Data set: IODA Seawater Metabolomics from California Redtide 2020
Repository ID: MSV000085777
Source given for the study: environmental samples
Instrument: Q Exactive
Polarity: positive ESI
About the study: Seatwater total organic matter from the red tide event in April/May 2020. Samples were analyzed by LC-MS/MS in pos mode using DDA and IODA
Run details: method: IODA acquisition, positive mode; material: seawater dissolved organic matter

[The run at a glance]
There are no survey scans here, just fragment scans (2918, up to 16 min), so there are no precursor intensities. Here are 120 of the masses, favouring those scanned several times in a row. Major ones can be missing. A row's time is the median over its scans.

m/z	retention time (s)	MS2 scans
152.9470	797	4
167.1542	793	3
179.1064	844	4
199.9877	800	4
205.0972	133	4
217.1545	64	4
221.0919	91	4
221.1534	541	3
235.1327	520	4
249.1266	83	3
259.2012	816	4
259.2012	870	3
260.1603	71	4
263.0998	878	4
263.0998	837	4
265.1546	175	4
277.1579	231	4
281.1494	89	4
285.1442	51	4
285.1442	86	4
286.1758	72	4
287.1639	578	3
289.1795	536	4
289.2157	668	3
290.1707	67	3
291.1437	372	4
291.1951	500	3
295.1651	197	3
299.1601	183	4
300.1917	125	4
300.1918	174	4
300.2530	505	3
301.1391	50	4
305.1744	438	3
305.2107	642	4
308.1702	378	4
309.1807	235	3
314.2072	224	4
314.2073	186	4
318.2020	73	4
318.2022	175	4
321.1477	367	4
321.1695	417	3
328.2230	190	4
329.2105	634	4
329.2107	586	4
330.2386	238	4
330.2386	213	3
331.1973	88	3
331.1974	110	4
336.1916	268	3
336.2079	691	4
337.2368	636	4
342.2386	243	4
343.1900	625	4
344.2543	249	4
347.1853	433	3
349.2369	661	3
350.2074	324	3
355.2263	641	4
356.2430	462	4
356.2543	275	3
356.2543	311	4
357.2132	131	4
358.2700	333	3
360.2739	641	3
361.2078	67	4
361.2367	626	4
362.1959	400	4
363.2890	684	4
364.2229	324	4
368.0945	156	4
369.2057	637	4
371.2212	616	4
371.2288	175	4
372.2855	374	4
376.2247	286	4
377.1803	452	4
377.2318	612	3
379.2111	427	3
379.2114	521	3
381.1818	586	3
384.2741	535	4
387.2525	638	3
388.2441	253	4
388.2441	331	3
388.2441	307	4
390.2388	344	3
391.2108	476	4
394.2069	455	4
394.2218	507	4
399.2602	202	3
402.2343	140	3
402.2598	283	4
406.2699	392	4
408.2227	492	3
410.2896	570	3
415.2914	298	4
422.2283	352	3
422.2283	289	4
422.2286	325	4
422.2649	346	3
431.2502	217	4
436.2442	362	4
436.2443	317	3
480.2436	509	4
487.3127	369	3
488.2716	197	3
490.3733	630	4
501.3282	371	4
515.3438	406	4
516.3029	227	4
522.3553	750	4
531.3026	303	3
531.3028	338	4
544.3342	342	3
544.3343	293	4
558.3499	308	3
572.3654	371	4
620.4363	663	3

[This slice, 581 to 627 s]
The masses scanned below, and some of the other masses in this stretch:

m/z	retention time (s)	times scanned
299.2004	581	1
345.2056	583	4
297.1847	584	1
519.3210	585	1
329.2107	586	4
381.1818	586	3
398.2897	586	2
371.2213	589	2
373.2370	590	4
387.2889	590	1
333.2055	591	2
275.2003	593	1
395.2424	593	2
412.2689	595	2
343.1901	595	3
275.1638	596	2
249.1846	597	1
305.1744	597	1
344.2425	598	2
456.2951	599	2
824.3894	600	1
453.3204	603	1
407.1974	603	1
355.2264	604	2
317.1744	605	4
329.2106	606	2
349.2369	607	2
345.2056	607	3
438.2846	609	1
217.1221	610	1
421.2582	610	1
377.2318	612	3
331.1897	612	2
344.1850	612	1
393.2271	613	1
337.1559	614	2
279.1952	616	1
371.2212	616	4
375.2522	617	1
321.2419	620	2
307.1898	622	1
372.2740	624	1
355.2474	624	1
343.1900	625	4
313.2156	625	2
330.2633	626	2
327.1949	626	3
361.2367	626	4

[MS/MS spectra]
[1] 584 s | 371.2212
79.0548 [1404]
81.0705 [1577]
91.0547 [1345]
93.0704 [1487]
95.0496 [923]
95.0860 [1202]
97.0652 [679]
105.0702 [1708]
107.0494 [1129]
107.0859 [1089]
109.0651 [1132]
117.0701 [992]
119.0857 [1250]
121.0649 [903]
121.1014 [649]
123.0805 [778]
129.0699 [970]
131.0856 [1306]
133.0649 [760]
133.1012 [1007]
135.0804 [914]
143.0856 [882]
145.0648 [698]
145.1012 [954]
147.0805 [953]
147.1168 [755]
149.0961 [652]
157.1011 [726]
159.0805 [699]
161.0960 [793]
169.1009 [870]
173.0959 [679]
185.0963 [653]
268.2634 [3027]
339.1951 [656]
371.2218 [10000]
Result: Composition C23H31O4+; not identified further.
Peaks: m/z 79.0548 C6H7+; m/z 81.0705 C6H9+; m/z 91.0547 C7H7+; m/z 93.0704 C7H9+; m/z 95.0496 C6H7O+; m/z 95.0860 C7H11+; m/z 97.0652 C6H9O+; m/z 105.0702 C8H9+; m/z 107.0494 C7H7O+; m/z 107.0859 C8H11+; m/z 109.0651 C7H9O+; m/z 117.0701 C9H9+; m/z 119.0857 C9H11+; m/z 121.0649 C8H9O+; m/z 121.1014 C9H13+; m/z 123.0805 C8H11O+; m/z 129.0699 C10H9+; m/z 131.0856 C10H11+; m/z 133.0649 C9H9O+; m/z 133.1012 C10H13+; m/z 135.0804 C9H11O+; m/z 143.0856 C11H11+; m/z 145.0648 C10H9O+; m/z 145.1012 C11H13+; m/z 147.0805 C10H11O+; m/z 147.1168 C11H15+; m/z 149.0961 C10H13O+; m/z 157.1011 C12H13+; m/z 159.0805 C11H11O+; m/z 161.0960 C11H13O+; m/z 169.1009 C13H13+; m/z 173.0959 C12H13O+; m/z 185.0963 C13H13O+; m/z 339.1951 C22H27O3+ (CH4O lost); m/z 371.2218 C23H31O4+ (precursor)

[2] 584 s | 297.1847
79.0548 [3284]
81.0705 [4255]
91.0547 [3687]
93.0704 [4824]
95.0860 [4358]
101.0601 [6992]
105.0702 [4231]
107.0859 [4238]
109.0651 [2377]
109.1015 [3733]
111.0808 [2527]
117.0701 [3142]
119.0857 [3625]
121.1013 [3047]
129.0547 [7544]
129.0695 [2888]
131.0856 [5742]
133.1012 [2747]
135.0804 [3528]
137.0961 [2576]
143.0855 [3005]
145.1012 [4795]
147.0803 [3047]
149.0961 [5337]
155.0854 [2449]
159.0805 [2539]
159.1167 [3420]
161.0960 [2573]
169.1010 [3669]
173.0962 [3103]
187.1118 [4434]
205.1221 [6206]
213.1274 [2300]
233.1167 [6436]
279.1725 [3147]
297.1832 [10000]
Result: Possibly a dimer of the ion at 149.0961. Low-mass fragments fit 169.1010 C13H13+, 159.1167 C12H15+, 155.0854 C12H11+, 149.0961 C10H13O+, 145.1012 C11H13+, 143.0855 C11H11+, 137.0961 C9H13O+, 135.0804 C9H11O+, 133.1012 C10H13+, 131.0856 C10H11+, 129.0695 C10H9+, 121.1013 C9H13+, 119.0857 C9H11+, 117.0701 C9H9+, 111.0808 C7H11O+, 109.1015 C8H13+, 109.0651 C7H9O+, 107.0859 C8H11+, 105.0702 C8H9+, 101.0601 C5H9O2+, 95.0860 C7H11+, 93.0704 C7H9+, 91.0547 C7H7+, 79.0548 C6H7+. Often a marker: 91.0547 (benzyl or tropylium); isomers are possible.

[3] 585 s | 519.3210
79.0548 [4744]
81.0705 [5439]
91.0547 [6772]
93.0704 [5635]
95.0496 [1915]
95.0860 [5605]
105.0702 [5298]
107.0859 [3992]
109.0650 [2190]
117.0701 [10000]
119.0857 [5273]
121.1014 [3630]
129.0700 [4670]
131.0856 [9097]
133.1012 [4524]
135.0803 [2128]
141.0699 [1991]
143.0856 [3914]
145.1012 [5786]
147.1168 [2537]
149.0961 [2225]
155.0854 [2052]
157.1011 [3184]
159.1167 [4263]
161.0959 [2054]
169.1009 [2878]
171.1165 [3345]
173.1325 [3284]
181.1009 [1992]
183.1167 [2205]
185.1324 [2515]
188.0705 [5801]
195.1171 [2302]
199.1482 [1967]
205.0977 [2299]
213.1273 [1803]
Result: Ranked ion formulas (unconfirmed): C32H43N2O4+, score 0.74. The first would be C32H42N2O4 as [M+H]+. Under C32H43N2O4+: assigned ions: 213.1273 C15H17O+, 205.0977 C11H13N2O2+, 199.1482 C15H19+, 195.1171 C15H15+, 188.0705 C11H10NO2+, 185.1324 C14H17+, 183.1167 C14H15+, 181.1009 C14H13+, 173.1325 C13H17+, 171.1165 C13H15+, 169.1009 C13H13+, 161.0959 C11H13O+, 159.1167 C12H15+, 157.1011 C12H13+, 155.0854 C12H11+, 149.0961 C10H13O+, 147.1168 C11H15+, 145.1012 C11H13+, 143.0856 C11H11+, 141.0699 C11H9+, 135.0803 C9H11O+, 133.1012 C10H13+, 131.0856 C10H11+, 129.0700 C10H9+, 121.1014 C9H13+, 119.0857 C9H11+, 117.0701 C9H9+, 109.0650 C7H9O+, 107.0859 C8H11+, 105.0702 C8H9+, 95.0860 C7H11+, 95.0496 C6H7O+, 93.0704 C7H9+, 91.0547 C7H7+, 81.0705 C6H9+, 79.0548 C6H7+.

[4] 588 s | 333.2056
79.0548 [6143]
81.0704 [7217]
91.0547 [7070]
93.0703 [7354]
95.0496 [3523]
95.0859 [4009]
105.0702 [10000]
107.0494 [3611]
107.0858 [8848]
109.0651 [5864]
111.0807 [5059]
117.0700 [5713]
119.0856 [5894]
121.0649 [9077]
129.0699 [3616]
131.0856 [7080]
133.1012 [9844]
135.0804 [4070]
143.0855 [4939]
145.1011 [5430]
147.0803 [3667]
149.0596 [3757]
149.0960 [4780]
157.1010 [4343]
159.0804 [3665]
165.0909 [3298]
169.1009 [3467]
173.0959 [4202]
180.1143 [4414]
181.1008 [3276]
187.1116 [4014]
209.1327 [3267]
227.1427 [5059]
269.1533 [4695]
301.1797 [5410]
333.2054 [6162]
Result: Composition C20H29O4+; not identified further.
Peaks: m/z 79.0548 C6H7+; m/z 81.0704 C6H9+; m/z 91.0547 C7H7+; m/z 93.0703 C7H9+; m/z 95.0496 C6H7O+; m/z 95.0859 C7H11+; m/z 105.0702 C8H9+; m/z 107.0494 C7H7O+; m/z 107.0858 C8H11+; m/z 109.0651 C7H9O+; m/z 111.0807 C7H11O+; m/z 117.0700 C9H9+; m/z 119.0856 C9H11+; m/z 121.0649 C8H9O+; m/z 129.0699 C10H9+; m/z 131.0856 C10H11+; m/z 133.1012 C10H13+; m/z 135.0804 C9H11O+; m/z 143.0855 C11H11+; m/z 145.1011 C11H13+; m/z 147.0803 C10H11O+; m/z 149.0596 C9H9O2+; m/z 149.0960 C10H13O+; m/z 157.1010 C12H13+; m/z 159.0804 C11H11O+; m/z 165.0909 C10H13O2+; m/z 169.1009 C13H13+; m/z 173.0959 C12H13O+; m/z 180.1143 C11H16O2+•; m/z 181.1008 C14H13+; m/z 187.1116 C13H15O+; m/z 227.1427 C16H19O+; m/z 269.1533 C18H21O2+; m/z 301.1797 C19H25O3+ (CH4O lost); m/z 333.2054 C20H29O4+ (precursor)

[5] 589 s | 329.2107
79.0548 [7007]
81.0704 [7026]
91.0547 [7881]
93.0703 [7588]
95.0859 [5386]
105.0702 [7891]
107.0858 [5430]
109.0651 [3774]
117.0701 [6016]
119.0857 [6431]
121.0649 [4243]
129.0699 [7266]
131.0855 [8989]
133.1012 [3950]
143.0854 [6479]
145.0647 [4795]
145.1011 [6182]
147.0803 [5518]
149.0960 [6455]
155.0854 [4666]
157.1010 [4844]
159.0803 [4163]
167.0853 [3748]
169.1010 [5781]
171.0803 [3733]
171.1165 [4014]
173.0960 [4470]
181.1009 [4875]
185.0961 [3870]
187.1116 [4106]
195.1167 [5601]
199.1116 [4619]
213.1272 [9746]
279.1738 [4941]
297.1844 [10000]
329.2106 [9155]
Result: Composition C21H29O3+; not identified further.
Peaks: m/z 79.0548 C6H7+; m/z 81.0704 C6H9+; m/z 91.0547 C7H7+; m/z 93.0703 C7H9+; m/z 95.0859 C7H11+; m/z 105.0702 C8H9+; m/z 107.0858 C8H11+; m/z 109.0651 C7H9O+; m/z 117.0701 C9H9+; m/z 119.0857 C9H11+; m/z 121.0649 C8H9O+; m/z 129.0699 C10H9+; m/z 131.0855 C10H11+; m/z 133.1012 C10H13+; m/z 143.0854 C11H11+; m/z 145.0647 C10H9O+; m/z 145.1011 C11H13+; m/z 147.0803 C10H11O+; m/z 149.0960 C10H13O+; m/z 155.0854 C12H11+; m/z 157.1010 C12H13+; m/z 159.0803 C11H11O+; m/z 167.0853 C13H11+; m/z 169.1010 C13H13+; m/z 171.0803 C12H11O+; m/z 171.1165 C13H15+; m/z 173.0960 C12H13O+; m/z 181.1009 C14H13+; m/z 185.0961 C13H13O+; m/z 187.1116 C13H15O+; m/z 195.1167 C15H15+; m/z 199.1116 C14H15O+; m/z 213.1272 C15H17O+; m/z 279.1738 C20H23O+; m/z 297.1844 C20H25O2+ (CH4O lost); m/z 329.2106 C21H29O3+ (precursor)

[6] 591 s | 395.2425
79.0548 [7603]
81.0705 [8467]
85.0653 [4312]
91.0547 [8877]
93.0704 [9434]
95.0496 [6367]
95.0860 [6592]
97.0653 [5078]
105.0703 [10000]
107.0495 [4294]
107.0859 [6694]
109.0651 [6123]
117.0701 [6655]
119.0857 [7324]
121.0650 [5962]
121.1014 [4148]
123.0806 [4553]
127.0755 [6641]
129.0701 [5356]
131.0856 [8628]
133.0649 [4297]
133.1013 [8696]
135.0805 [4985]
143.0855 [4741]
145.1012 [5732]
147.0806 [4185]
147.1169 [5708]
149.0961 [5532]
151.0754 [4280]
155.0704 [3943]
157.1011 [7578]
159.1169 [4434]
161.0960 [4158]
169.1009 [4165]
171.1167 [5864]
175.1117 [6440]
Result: C22H35O6+; most likely C22H34O6 as [M+H]+. No structure assigned.
Peaks: m/z 79.0548 C6H7+; m/z 81.0705 C6H9+; m/z 85.0653 C5H9O+; m/z 91.0547 C7H7+; m/z 93.0704 C7H9+; m/z 95.0496 C6H7O+; m/z 95.0860 C7H11+; m/z 97.0653 C6H9O+; m/z 105.0703 C8H9+; m/z 107.0495 C7H7O+; m/z 107.0859 C8H11+; m/z 109.0651 C7H9O+; m/z 117.0701 C9H9+; m/z 119.0857 C9H11+; m/z 121.0650 C8H9O+; m/z 121.1014 C9H13+; m/z 123.0806 C8H11O+; m/z 127.0755 C7H11O2+; m/z 129.0701 C10H9+; m/z 131.0856 C10H11+; m/z 133.0649 C9H9O+; m/z 133.1013 C10H13+; m/z 135.0805 C9H11O+; m/z 143.0855 C11H11+; m/z 145.1012 C11H13+; m/z 147.0806 C10H11O+; m/z 147.1169 C11H15+; m/z 149.0961 C10H13O+; m/z 151.0754 C9H11O2+; m/z 155.0704 C8H11O3+; m/z 157.1011 C12H13+; m/z 159.1169 C12H15+; m/z 161.0960 C11H13O+; m/z 169.1009 C13H13+; m/z 171.1167 C13H15+; m/z 175.1117 C12H15O+

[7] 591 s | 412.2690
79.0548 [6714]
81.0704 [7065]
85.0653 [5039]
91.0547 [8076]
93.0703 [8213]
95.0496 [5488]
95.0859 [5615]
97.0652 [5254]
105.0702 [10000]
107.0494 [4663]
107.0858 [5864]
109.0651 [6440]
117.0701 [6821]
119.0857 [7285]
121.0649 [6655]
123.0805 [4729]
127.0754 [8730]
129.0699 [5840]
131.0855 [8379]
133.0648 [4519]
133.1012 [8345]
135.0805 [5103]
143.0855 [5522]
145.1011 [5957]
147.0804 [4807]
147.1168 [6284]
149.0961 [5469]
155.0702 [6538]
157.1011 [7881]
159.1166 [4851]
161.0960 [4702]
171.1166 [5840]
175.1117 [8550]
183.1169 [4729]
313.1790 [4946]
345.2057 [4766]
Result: Elutes with scan 6, and together they fit one molecule, C22H34O6, as [M+H]+ there and [M+NH4]+ here. So this ion is probably C22H38NO6+.
Peaks: m/z 79.0548 C6H7+; m/z 81.0704 C6H9+; m/z 85.0653 C5H9O+; m/z 91.0547 C7H7+; m/z 93.0703 C7H9+; m/z 95.0496 C6H7O+; m/z 95.0859 C7H11+; m/z 97.0652 C6H9O+; m/z 105.0702 C8H9+; m/z 107.0494 C7H7O+; m/z 107.0858 C8H11+; m/z 109.0651 C7H9O+; m/z 117.0701 C9H9+; m/z 119.0857 C9H11+; m/z 121.0649 C8H9O+; m/z 123.0805 C8H11O+; m/z 127.0754 C7H11O2+; m/z 129.0699 C10H9+; m/z 131.0855 C10H11+; m/z 133.0648 C9H9O+; m/z 133.1012 C10H13+; m/z 135.0805 C9H11O+; m/z 143.0855 C11H11+; m/z 145.1011 C11H13+; m/z 147.0804 C10H11O+; m/z 147.1168 C11H15+; m/z 149.0961 C10H13O+; m/z 155.0702 C8H11O3+; m/z 157.1011 C12H13+; m/z 159.1166 C12H15+; m/z 161.0960 C11H13O+; m/z 171.1166 C13H15+; m/z 175.1117 C12H15O+; m/z 183.1169 C14H15+; m/z 345.2057 C21H29O4+

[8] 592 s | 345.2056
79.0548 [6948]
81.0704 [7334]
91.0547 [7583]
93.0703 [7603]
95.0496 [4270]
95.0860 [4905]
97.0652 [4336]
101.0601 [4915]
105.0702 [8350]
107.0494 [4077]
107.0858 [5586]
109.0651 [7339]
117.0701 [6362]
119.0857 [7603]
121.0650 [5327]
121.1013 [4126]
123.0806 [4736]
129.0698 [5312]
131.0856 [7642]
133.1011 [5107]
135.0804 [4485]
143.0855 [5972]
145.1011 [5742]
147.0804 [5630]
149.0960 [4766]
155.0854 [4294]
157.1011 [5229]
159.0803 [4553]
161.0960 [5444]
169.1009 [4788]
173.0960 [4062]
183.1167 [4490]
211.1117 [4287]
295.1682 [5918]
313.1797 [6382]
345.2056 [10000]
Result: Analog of Plomestane (C#CCC12CCC(=O)C=C1CCC1C3CCC(=O)C3(C)CCC12); mass difference +34.0055, +H2O2. Formula C21H28O4, [M+H]+. The scaffold is a hypothesis.
Peaks: m/z 79.0548 C6H7+; m/z 81.0704 C6H9+; m/z 91.0547 C7H7+; m/z 93.0703 C7H9+; m/z 95.0496 C6H7O+; m/z 95.0860 C7H11+; m/z 97.0652 C6H9O+; m/z 101.0601 C5H9O2+; m/z 105.0702 C8H9+; m/z 107.0494 C7H7O+; m/z 107.0858 C8H11+; m/z 109.0651 C7H9O+; m/z 117.0701 C9H9+; m/z 119.0857 C9H11+; m/z 121.0650 C8H9O+; m/z 121.1013 C9H13+; m/z 123.0806 C8H11O+; m/z 129.0698 C10H9+; m/z 131.0856 C10H11+; m/z 133.1011 C10H13+; m/z 143.0855 C11H11+; m/z 145.1011 C11H13+; m/z 147.0804 C10H11O+; m/z 149.0960 C10H13O+; m/z 155.0854 C12H11+; m/z 157.1011 C12H13+; m/z 161.0960 C11H13O+; m/z 169.1009 C13H13+; m/z 183.1167 C14H15+; m/z 345.2056 C21H29O4+ (precursor)

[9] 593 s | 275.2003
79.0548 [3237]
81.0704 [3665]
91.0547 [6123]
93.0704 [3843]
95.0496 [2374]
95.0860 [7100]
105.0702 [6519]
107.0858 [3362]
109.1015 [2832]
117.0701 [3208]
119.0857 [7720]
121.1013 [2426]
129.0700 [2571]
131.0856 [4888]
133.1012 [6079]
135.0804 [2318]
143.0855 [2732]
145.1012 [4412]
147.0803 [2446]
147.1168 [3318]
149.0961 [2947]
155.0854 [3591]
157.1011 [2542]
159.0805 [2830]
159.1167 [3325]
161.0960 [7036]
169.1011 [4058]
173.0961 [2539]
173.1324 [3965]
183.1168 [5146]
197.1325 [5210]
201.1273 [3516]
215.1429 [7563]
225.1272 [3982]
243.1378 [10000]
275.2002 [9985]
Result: Composition C18H27O2+; not identified further.
Peaks: m/z 79.0548 C6H7+; m/z 81.0704 C6H9+; m/z 91.0547 C7H7+; m/z 93.0704 C7H9+; m/z 95.0496 C6H7O+; m/z 95.0860 C7H11+; m/z 105.0702 C8H9+; m/z 107.0858 C8H11+; m/z 109.1015 C8H13+; m/z 117.0701 C9H9+; m/z 119.0857 C9H11+; m/z 121.1013 C9H13+; m/z 129.0700 C10H9+; m/z 131.0856 C10H11+; m/z 133.1012 C10H13+; m/z 135.0804 C9H11O+; m/z 143.0855 C11H11+; m/z 145.1012 C11H13+; m/z 147.0803 C10H11O+; m/z 147.1168 C11H15+; m/z 149.0961 C10H13O+; m/z 157.1011 C12H13+; m/z 159.0805 C11H11O+; m/z 159.1167 C12H15+; m/z 161.0960 C11H13O+; m/z 173.0961 C12H13O+; m/z 173.1324 C13H17+; m/z 197.1325 C15H17+; m/z 201.1273 C14H17O+ (C4H10O lost); m/z 215.1429 C15H19O+ (C3H8O lost); m/z 275.2002 C18H27O2+ (precursor)

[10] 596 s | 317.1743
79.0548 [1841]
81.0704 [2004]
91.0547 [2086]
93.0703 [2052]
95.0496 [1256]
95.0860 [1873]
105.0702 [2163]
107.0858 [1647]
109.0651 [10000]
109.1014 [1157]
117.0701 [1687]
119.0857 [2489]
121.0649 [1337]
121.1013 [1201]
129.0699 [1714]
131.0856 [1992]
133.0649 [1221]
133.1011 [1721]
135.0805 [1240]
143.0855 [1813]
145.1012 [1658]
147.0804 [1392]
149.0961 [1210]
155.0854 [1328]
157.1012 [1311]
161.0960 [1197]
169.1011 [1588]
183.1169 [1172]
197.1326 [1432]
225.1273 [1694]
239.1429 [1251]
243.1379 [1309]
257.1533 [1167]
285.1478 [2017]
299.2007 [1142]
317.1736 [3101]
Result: C19H25O4+; most likely C19H24O4 as [M+H]+. No structure assigned.
Peaks: m/z 79.0548 C6H7+; m/z 81.0704 C6H9+; m/z 91.0547 C7H7+; m/z 93.0703 C7H9+; m/z 95.0496 C6H7O+; m/z 95.0860 C7H11+; m/z 105.0702 C8H9+; m/z 107.0858 C8H11+; m/z 109.0651 C7H9O+; m/z 109.1014 C8H13+; m/z 117.0701 C9H9+; m/z 119.0857 C9H11+; m/z 121.0649 C8H9O+; m/z 121.1013 C9H13+; m/z 129.0699 C10H9+; m/z 131.0856 C10H11+; m/z 133.0649 C9H9O+; m/z 133.1011 C10H13+; m/z 135.0805 C9H11O+; m/z 143.0855 C11H11+; m/z 145.1012 C11H13+; m/z 147.0804 C10H11O+; m/z 149.0961 C10H13O+; m/z 155.0854 C12H11+; m/z 157.1012 C12H13+; m/z 161.0960 C11H13O+; m/z 169.1011 C13H13+; m/z 183.1169 C14H15+; m/z 197.1326 C15H17+; m/z 225.1273 C16H17O+ (C3H8O3 lost); m/z 239.1429 C17H19O+ (C2H6O3 lost); m/z 243.1379 C16H19O2+ (C3H6O2 lost); m/z 257.1533 C17H21O2+ (C2H4O2 lost); m/z 285.1478 C18H21O3+ (CH4O lost); m/z 317.1736 C19H25O4+ (precursor)

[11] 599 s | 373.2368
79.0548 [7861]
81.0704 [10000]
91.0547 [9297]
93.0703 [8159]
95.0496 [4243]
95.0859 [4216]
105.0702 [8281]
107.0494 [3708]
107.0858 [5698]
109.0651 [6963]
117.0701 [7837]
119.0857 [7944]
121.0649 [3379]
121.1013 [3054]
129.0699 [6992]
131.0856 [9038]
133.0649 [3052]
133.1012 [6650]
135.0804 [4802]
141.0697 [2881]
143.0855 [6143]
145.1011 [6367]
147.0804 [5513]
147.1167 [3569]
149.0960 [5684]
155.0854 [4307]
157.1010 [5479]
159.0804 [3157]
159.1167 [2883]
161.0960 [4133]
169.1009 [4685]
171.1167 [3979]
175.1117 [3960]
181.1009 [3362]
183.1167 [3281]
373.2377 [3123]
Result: [M+H]+ of C23H32O4; a weak lead is Prorenoate, CC12CCC(=O)C=C1C1CC1C1C2CCC2(C)C1CCC2(O)CCC(=O)O or something close to it.
Possible structures for C23H32O4 [M+H]+ (probability): 0.16 Prorenoate, CC12CCC(=O)C=C1C1CC1C1C2CCC2(C)C1CCC2(O)CCC(=O)O; 0.06 CCC=CCC(O)C=CC=CCC=CC=CC(C=O)CC=CCCOC=O; 0.78 other
Peaks: m/z 79.0548 C6H7+; m/z 81.0704 C6H9+; m/z 91.0547 C7H7+; m/z 93.0703 C7H9+; m/z 95.0496 C6H7O+; m/z 95.0859 C7H11+; m/z 105.0702 C8H9+; m/z 107.0494 C7H7O+; m/z 107.0858 C8H11+; m/z 109.0651 C7H9O+; m/z 117.0701 C9H9+; m/z 119.0857 C9H11+; m/z 121.0649 C8H9O+; m/z 121.1013 C9H13+; m/z 129.0699 C10H9+; m/z 131.0856 C10H11+; m/z 133.0649 C9H9O+; m/z 133.1012 C10H13+; m/z 135.0804 C9H11O+; m/z 141.0697 C11H9+; m/z 143.0855 C11H11+; m/z 145.1011 C11H13+; m/z 147.0804 C10H11O+; m/z 147.1167 C11H15+; m/z 149.0960 C10H13O+; m/z 155.0854 C12H11+; m/z 157.1010 C12H13+; m/z 159.0804 C11H11O+; m/z 159.1167 C12H15+; m/z 161.0960 C11H13O+; m/z 169.1009 C13H13+; m/z 171.1167 C13H15+; m/z 175.1117 C12H15O+; m/z 181.1009 C14H13+; m/z 183.1167 C14H15+; m/z 373.2377 C23H33O4+ (precursor)

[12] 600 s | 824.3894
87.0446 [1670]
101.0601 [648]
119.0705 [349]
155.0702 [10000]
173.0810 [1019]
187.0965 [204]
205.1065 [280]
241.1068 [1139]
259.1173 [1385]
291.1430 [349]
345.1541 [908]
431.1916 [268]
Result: C37H62NO19+; most likely C37H58O19 as [M+NH4]+. No structure assigned. Class: Carboxylic acids and derivatives.
Possible structures for C37H58O19 [M+NH4]+ (probability): 0.16 COC(=O)CC(C)OC(=O)CC(C)OC(=O)CC(C)OC(=O)CC(C)OC(=O)CC(C)OC(=O)CC(C)OC(=O)CC(C)OC(=O)CC(C)OC(=O)CC(C)O (in silico); 0.03 COC(C)CC(=O)OC(C)CC(=O)OC(C)CC(=O)OC(C)CC(=O)OC(C)CC(=O)OC(C)CC(=O)OC(C)CC(=O)OC(C)CC(=O)OC(C)CC(=O)O (in silico); 0.81 other
Peaks: m/z 87.0446 C4H7O2+; m/z 101.0601 C5H9O2+; m/z 155.0702 C8H11O3+; m/z 173.0810 C8H13O4+; m/z 241.1068 C12H17O5+; m/z 259.1173 C12H19O6+; m/z 345.1541 C16H25O8+

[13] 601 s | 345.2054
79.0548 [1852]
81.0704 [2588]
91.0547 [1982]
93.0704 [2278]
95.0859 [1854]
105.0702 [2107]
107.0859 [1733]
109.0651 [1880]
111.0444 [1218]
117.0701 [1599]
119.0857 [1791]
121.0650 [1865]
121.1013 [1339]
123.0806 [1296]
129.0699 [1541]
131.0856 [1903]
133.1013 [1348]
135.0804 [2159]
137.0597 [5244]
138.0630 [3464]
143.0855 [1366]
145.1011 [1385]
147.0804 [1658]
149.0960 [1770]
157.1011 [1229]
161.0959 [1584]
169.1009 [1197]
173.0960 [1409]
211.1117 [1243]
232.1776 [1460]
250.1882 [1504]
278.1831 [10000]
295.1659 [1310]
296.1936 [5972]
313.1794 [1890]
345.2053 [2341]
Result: Composition C21H29O4+; not identified further.
Peaks: m/z 79.0548 C6H7+; m/z 81.0704 C6H9+; m/z 91.0547 C7H7+; m/z 93.0704 C7H9+; m/z 95.0859 C7H11+; m/z 105.0702 C8H9+; m/z 107.0859 C8H11+; m/z 109.0651 C7H9O+; m/z 111.0444 C6H7O2+; m/z 117.0701 C9H9+; m/z 119.0857 C9H11+; m/z 121.0650 C8H9O+; m/z 121.1013 C9H13+; m/z 123.0806 C8H11O+; m/z 129.0699 C10H9+; m/z 131.0856 C10H11+; m/z 133.1013 C10H13+; m/z 135.0804 C9H11O+; m/z 137.0597 C8H9O2+; m/z 143.0855 C11H11+; m/z 145.1011 C11H13+; m/z 147.0804 C10H11O+; m/z 149.0960 C10H13O+; m/z 157.1011 C12H13+; m/z 161.0959 C11H13O+; m/z 169.1009 C13H13+; m/z 173.0960 C12H13O+; m/z 211.1117 C15H15O+; m/z 313.1794 C20H25O3+ (CH4O lost); m/z 345.2053 C21H29O4+ (precursor)

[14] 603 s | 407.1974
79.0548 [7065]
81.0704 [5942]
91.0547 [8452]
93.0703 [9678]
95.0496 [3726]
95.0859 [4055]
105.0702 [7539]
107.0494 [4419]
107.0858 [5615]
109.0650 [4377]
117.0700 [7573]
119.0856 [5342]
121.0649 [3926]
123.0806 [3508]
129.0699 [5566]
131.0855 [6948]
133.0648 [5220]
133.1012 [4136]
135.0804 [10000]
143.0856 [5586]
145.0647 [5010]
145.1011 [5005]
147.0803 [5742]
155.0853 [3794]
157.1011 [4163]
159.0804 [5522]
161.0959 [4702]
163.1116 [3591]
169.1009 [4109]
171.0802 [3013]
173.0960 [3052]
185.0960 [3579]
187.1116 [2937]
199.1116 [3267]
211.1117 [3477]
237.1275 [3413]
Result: Ranked ion formulas (unconfirmed): C21H28FN2O5+, score 0.87. The first would be C21H27FN2O5 as [M+H]+. Under C21H28FN2O5+: assigned ions: 237.1275 C17H17O+, 211.1117 C15H15O+, 199.1116 C14H15O+, 187.1116 C13H15O+, 185.0960 C13H13O+, 173.0960 C12H13O+, 171.0802 C12H11O+, 169.1009 C13H13+, 163.1116 C11H15O+, 161.0959 C11H13O+, 159.0804 C11H11O+, 157.1011 C12H13+, 155.0853 C12H11+, 147.0803 C10H11O+, 145.1011 C11H13+, 145.0647 C10H9O+, 143.0856 C11H11+, 135.0804 C9H11O+, 133.1012 C10H13+, 133.0648 C9H9O+, 131.0855 C10H11+, 129.0699 C10H9+, 123.0806 C8H11O+, 121.0649 C8H9O+, 119.0856 C9H11+, 117.0700 C9H9+, 95.0859 C7H11+, 81.0704 C6H9+.

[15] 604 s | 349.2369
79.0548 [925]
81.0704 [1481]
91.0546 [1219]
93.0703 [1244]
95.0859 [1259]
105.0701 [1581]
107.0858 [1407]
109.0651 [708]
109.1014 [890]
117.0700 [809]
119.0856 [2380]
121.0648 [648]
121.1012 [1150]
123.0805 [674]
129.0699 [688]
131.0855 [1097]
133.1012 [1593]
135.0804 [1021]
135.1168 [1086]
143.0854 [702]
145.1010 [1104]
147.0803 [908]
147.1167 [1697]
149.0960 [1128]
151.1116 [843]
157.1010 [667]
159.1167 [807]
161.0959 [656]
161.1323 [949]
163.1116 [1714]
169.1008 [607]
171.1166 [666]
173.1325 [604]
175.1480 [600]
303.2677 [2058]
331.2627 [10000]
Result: Composition C21H33O4+; not identified further.
Peaks: m/z 79.0548 C6H7+; m/z 81.0704 C6H9+; m/z 91.0546 C7H7+; m/z 93.0703 C7H9+; m/z 95.0859 C7H11+; m/z 105.0701 C8H9+; m/z 107.0858 C8H11+; m/z 109.0651 C7H9O+; m/z 109.1014 C8H13+; m/z 117.0700 C9H9+; m/z 119.0856 C9H11+; m/z 121.0648 C8H9O+; m/z 121.1012 C9H13+; m/z 123.0805 C8H11O+; m/z 129.0699 C10H9+; m/z 131.0855 C10H11+; m/z 133.1012 C10H13+; m/z 135.0804 C9H11O+; m/z 135.1168 C10H15+; m/z 143.0854 C11H11+; m/z 145.1010 C11H13+; m/z 147.0803 C10H11O+; m/z 147.1167 C11H15+; m/z 149.0960 C10H13O+; m/z 151.1116 C10H15O+; m/z 157.1010 C12H13+; m/z 159.1167 C12H15+; m/z 161.0959 C11H13O+; m/z 161.1323 C12H17+; m/z 163.1116 C11H15O+; m/z 169.1008 C13H13+; m/z 171.1166 C13H15+; m/z 173.1325 C13H17+; m/z 175.1480 C13H19+

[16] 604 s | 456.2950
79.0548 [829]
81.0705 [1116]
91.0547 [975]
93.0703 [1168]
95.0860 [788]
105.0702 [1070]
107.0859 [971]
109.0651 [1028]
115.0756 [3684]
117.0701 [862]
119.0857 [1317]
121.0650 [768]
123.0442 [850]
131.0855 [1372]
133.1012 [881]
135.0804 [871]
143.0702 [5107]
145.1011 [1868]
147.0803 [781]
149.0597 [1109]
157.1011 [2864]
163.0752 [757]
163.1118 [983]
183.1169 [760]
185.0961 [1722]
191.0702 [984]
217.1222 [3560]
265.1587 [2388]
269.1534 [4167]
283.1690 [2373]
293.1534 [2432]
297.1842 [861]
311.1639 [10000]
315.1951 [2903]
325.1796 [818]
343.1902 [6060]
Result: Composition C24H42NO7+; not identified further. This ion alone may not settle the call.
Peaks: m/z 79.0548 C6H7+; m/z 81.0705 C6H9+; m/z 91.0547 C7H7+; m/z 93.0703 C7H9+; m/z 95.0860 C7H11+; m/z 105.0702 C8H9+; m/z 107.0859 C8H11+; m/z 109.0651 C7H9O+; m/z 115.0756 C6H11O2+; m/z 117.0701 C9H9+; m/z 119.0857 C9H11+; m/z 121.0650 C8H9O+; m/z 123.0442 C7H7O2+; m/z 131.0855 C10H11+; m/z 133.1012 C10H13+; m/z 135.0804 C9H11O+; m/z 143.0702 C7H11O3+; m/z 145.1011 C11H13+; m/z 147.0803 C10H11O+; m/z 149.0597 C9H9O2+; m/z 157.1011 C12H13+; m/z 163.0752 C10H11O2+; m/z 163.1118 C11H15O+; m/z 183.1169 C14H15+; m/z 185.0961 C13H13O+; m/z 191.0702 C11H11O3+; m/z 217.1222 C14H17O2+; m/z 325.1796 C21H25O3+; m/z 343.1902 C21H27O4+

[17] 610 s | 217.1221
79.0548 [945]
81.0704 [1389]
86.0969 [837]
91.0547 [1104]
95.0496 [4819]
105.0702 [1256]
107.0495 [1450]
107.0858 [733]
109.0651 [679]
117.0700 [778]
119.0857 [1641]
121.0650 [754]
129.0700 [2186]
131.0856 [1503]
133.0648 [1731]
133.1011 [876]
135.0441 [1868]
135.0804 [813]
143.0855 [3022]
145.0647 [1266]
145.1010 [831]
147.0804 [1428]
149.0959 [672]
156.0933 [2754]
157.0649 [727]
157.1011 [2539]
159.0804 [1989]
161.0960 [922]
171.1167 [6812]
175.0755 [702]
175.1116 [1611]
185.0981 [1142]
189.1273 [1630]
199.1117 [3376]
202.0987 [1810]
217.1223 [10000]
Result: Neutral losses: H2O to 199.1117, CO to 189.1273, CH2O2 to 171.1167, C2H4O2 to 157.1011. Low-mass fragments fit 171.1167 C13H15+, 157.1011 C12H13+, 149.0959 C10H13O+, 145.1010 C11H13+, 143.0855 C11H11+, 135.0804 C9H11O+, 133.1011 C10H13+, 131.0856 C10H11+, 129.0700 C10H9+, 121.0650 C8H9O+, 119.0857 C9H11+, 117.0700 C9H9+, 109.0651 C7H9O+, 107.0858 C8H11+, 107.0495 C7H7O+, 105.0702 C8H9+, 95.0496 C6H7O+, 91.0547 C7H7+, 86.0969 C5H12N+, 81.0704 C6H9+, 79.0548 C6H7+. Often a marker: 91.0547 (benzyl or tropylium); isomers are possible.

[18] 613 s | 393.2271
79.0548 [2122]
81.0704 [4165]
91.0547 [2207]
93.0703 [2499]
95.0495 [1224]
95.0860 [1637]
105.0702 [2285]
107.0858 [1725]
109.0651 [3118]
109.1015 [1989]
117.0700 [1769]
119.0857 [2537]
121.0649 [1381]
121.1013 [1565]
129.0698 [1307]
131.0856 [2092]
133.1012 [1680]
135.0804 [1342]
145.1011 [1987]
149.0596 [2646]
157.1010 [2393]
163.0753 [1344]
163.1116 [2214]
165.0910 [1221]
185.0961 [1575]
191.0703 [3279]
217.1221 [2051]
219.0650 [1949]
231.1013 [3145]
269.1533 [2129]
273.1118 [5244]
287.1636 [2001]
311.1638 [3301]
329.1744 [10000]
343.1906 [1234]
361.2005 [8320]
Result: C22H33O6+; most likely C22H32O6 as [M+H]+. No structure assigned.
Peaks: m/z 79.0548 C6H7+; m/z 81.0704 C6H9+; m/z 91.0547 C7H7+; m/z 93.0703 C7H9+; m/z 95.0495 C6H7O+; m/z 95.0860 C7H11+; m/z 105.0702 C8H9+; m/z 107.0858 C8H11+; m/z 109.0651 C7H9O+; m/z 109.1015 C8H13+; m/z 117.0700 C9H9+; m/z 119.0857 C9H11+; m/z 121.0649 C8H9O+; m/z 121.1013 C9H13+; m/z 129.0698 C10H9+; m/z 131.0856 C10H11+; m/z 133.1012 C10H13+; m/z 135.0804 C9H11O+; m/z 145.1011 C11H13+; m/z 149.0596 C9H9O2+; m/z 157.1010 C12H13+; m/z 163.0753 C10H11O2+; m/z 163.1116 C11H15O+; m/z 165.0910 C10H13O2+; m/z 185.0961 C13H13O+; m/z 191.0703 C11H11O3+; m/z 217.1221 C14H17O2+; m/z 219.0650 C12H11O4+; m/z 231.1013 C14H15O3+; m/z 287.1636 C18H23O3+; m/z 311.1638 C20H23O3+; m/z 329.1744 C20H25O4+; m/z 343.1906 C21H27O4+; m/z 361.2005 C21H29O5+ (CH4O lost)

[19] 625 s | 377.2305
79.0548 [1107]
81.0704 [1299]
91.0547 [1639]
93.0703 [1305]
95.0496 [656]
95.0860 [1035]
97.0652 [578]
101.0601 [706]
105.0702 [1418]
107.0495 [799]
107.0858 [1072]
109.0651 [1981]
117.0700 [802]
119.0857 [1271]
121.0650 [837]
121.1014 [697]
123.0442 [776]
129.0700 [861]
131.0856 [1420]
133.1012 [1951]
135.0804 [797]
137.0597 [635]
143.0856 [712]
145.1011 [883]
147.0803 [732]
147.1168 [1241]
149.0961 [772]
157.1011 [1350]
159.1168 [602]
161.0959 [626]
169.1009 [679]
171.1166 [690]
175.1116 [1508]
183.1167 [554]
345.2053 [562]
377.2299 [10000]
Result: C20H34NaO5+; most likely C20H34O5 as [M+Na]+. No structure assigned. This ion alone may not settle the call.
Peaks: m/z 79.0548 C6H7+; m/z 81.0704 C6H9+; m/z 91.0547 C7H7+; m/z 93.0703 C7H9+; m/z 95.0496 C6H7O+; m/z 95.0860 C7H11+; m/z 97.0652 C6H9O+; m/z 101.0601 C5H9O2+; m/z 105.0702 C8H9+; m/z 107.0495 C7H7O+; m/z 107.0858 C8H11+; m/z 109.0651 C7H9O+; m/z 117.0700 C9H9+; m/z 119.0857 C9H11+; m/z 121.0650 C8H9O+; m/z 121.1014 C9H13+; m/z 123.0442 C7H7O2+; m/z 129.0700 C10H9+; m/z 131.0856 C10H11+; m/z 133.1012 C10H13+; m/z 135.0804 C9H11O+; m/z 137.0597 C8H9O2+; m/z 143.0856 C11H11+; m/z 145.1011 C11H13+; m/z 147.0803 C10H11O+; m/z 147.1168 C11H15+; m/z 149.0961 C10H13O+; m/z 157.1011 C12H13+; m/z 159.1168 C12H15+; m/z 161.0959 C11H13O+; m/z 169.1009 C13H13+; m/z 171.1166 C13H15+; m/z 175.1116 C12H15O+; m/z 183.1167 C14H15+; m/z 377.2299 C20H34NaO5+ (precursor)

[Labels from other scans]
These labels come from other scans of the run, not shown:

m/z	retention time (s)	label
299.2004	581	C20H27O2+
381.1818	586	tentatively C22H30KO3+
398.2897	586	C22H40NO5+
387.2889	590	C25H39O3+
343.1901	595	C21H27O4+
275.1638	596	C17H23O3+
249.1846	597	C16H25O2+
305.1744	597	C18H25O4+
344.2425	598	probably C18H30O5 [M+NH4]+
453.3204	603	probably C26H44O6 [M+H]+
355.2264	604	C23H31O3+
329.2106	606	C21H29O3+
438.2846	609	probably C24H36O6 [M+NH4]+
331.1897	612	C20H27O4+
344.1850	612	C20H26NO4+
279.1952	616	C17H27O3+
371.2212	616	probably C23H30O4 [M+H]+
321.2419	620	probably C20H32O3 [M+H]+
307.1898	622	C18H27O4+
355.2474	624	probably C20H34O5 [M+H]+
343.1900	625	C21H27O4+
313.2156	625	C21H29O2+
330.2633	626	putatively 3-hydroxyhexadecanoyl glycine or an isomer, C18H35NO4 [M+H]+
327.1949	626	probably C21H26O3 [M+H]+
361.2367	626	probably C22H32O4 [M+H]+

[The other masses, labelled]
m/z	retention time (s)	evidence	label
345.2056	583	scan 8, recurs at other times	probably C21H28O4 [M+H]+ (perhaps background, or a peak's tail)
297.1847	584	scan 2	no label
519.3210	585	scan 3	no label
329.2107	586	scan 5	C21H29O3+
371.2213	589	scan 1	C23H31O4+
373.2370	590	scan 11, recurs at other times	tentatively Prorenoate or an isomer, C23H32O4 [M+H]+ (perhaps background, or a peak's tail)
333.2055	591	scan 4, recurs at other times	C20H29O4+ (perhaps background, or a peak's tail)
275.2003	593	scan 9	C18H27O2+
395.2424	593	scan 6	probably C22H34O6 [M+H]+
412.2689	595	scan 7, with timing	probably [M+NH4]+ of the molecule that gives 395.2424 (C22H34O6)
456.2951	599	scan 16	probably C24H42NO7+
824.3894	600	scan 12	probably C37H58O19 [M+NH4]+
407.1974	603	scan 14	no label
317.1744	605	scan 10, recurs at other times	probably C19H24O4 [M+H]+ (perhaps background, or a peak's tail)
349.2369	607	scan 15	C21H33O4+
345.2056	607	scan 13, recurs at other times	C21H29O4+ (perhaps background, or a peak's tail)
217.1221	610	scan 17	no label
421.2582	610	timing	probably [M+H]+ of the molecule that gives 438.2846 (C24H36O6)
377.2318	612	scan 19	probably C20H34O5 [M+Na]+
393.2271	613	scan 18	probably C22H32O6 [M+H]+
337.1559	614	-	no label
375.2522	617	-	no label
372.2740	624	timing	probably [M+NH4]+ of the molecule that gives 355.2474 (C20H34O5)

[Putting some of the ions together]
- At 593 s, 2 masses probably come from one molecule, C22H34O6: 395.2424 [M+H]+ and 412.2689 [M+NH4]+.
- At 609 s, 2 masses probably come from one molecule, C24H36O6: 438.2846 [M+NH4]+ and 421.2582 [M+H]+.
- At 624 s, 2 masses probably come from one molecule, C20H34O5: 355.2474 [M+H]+ and 372.2740 [M+NH4]+.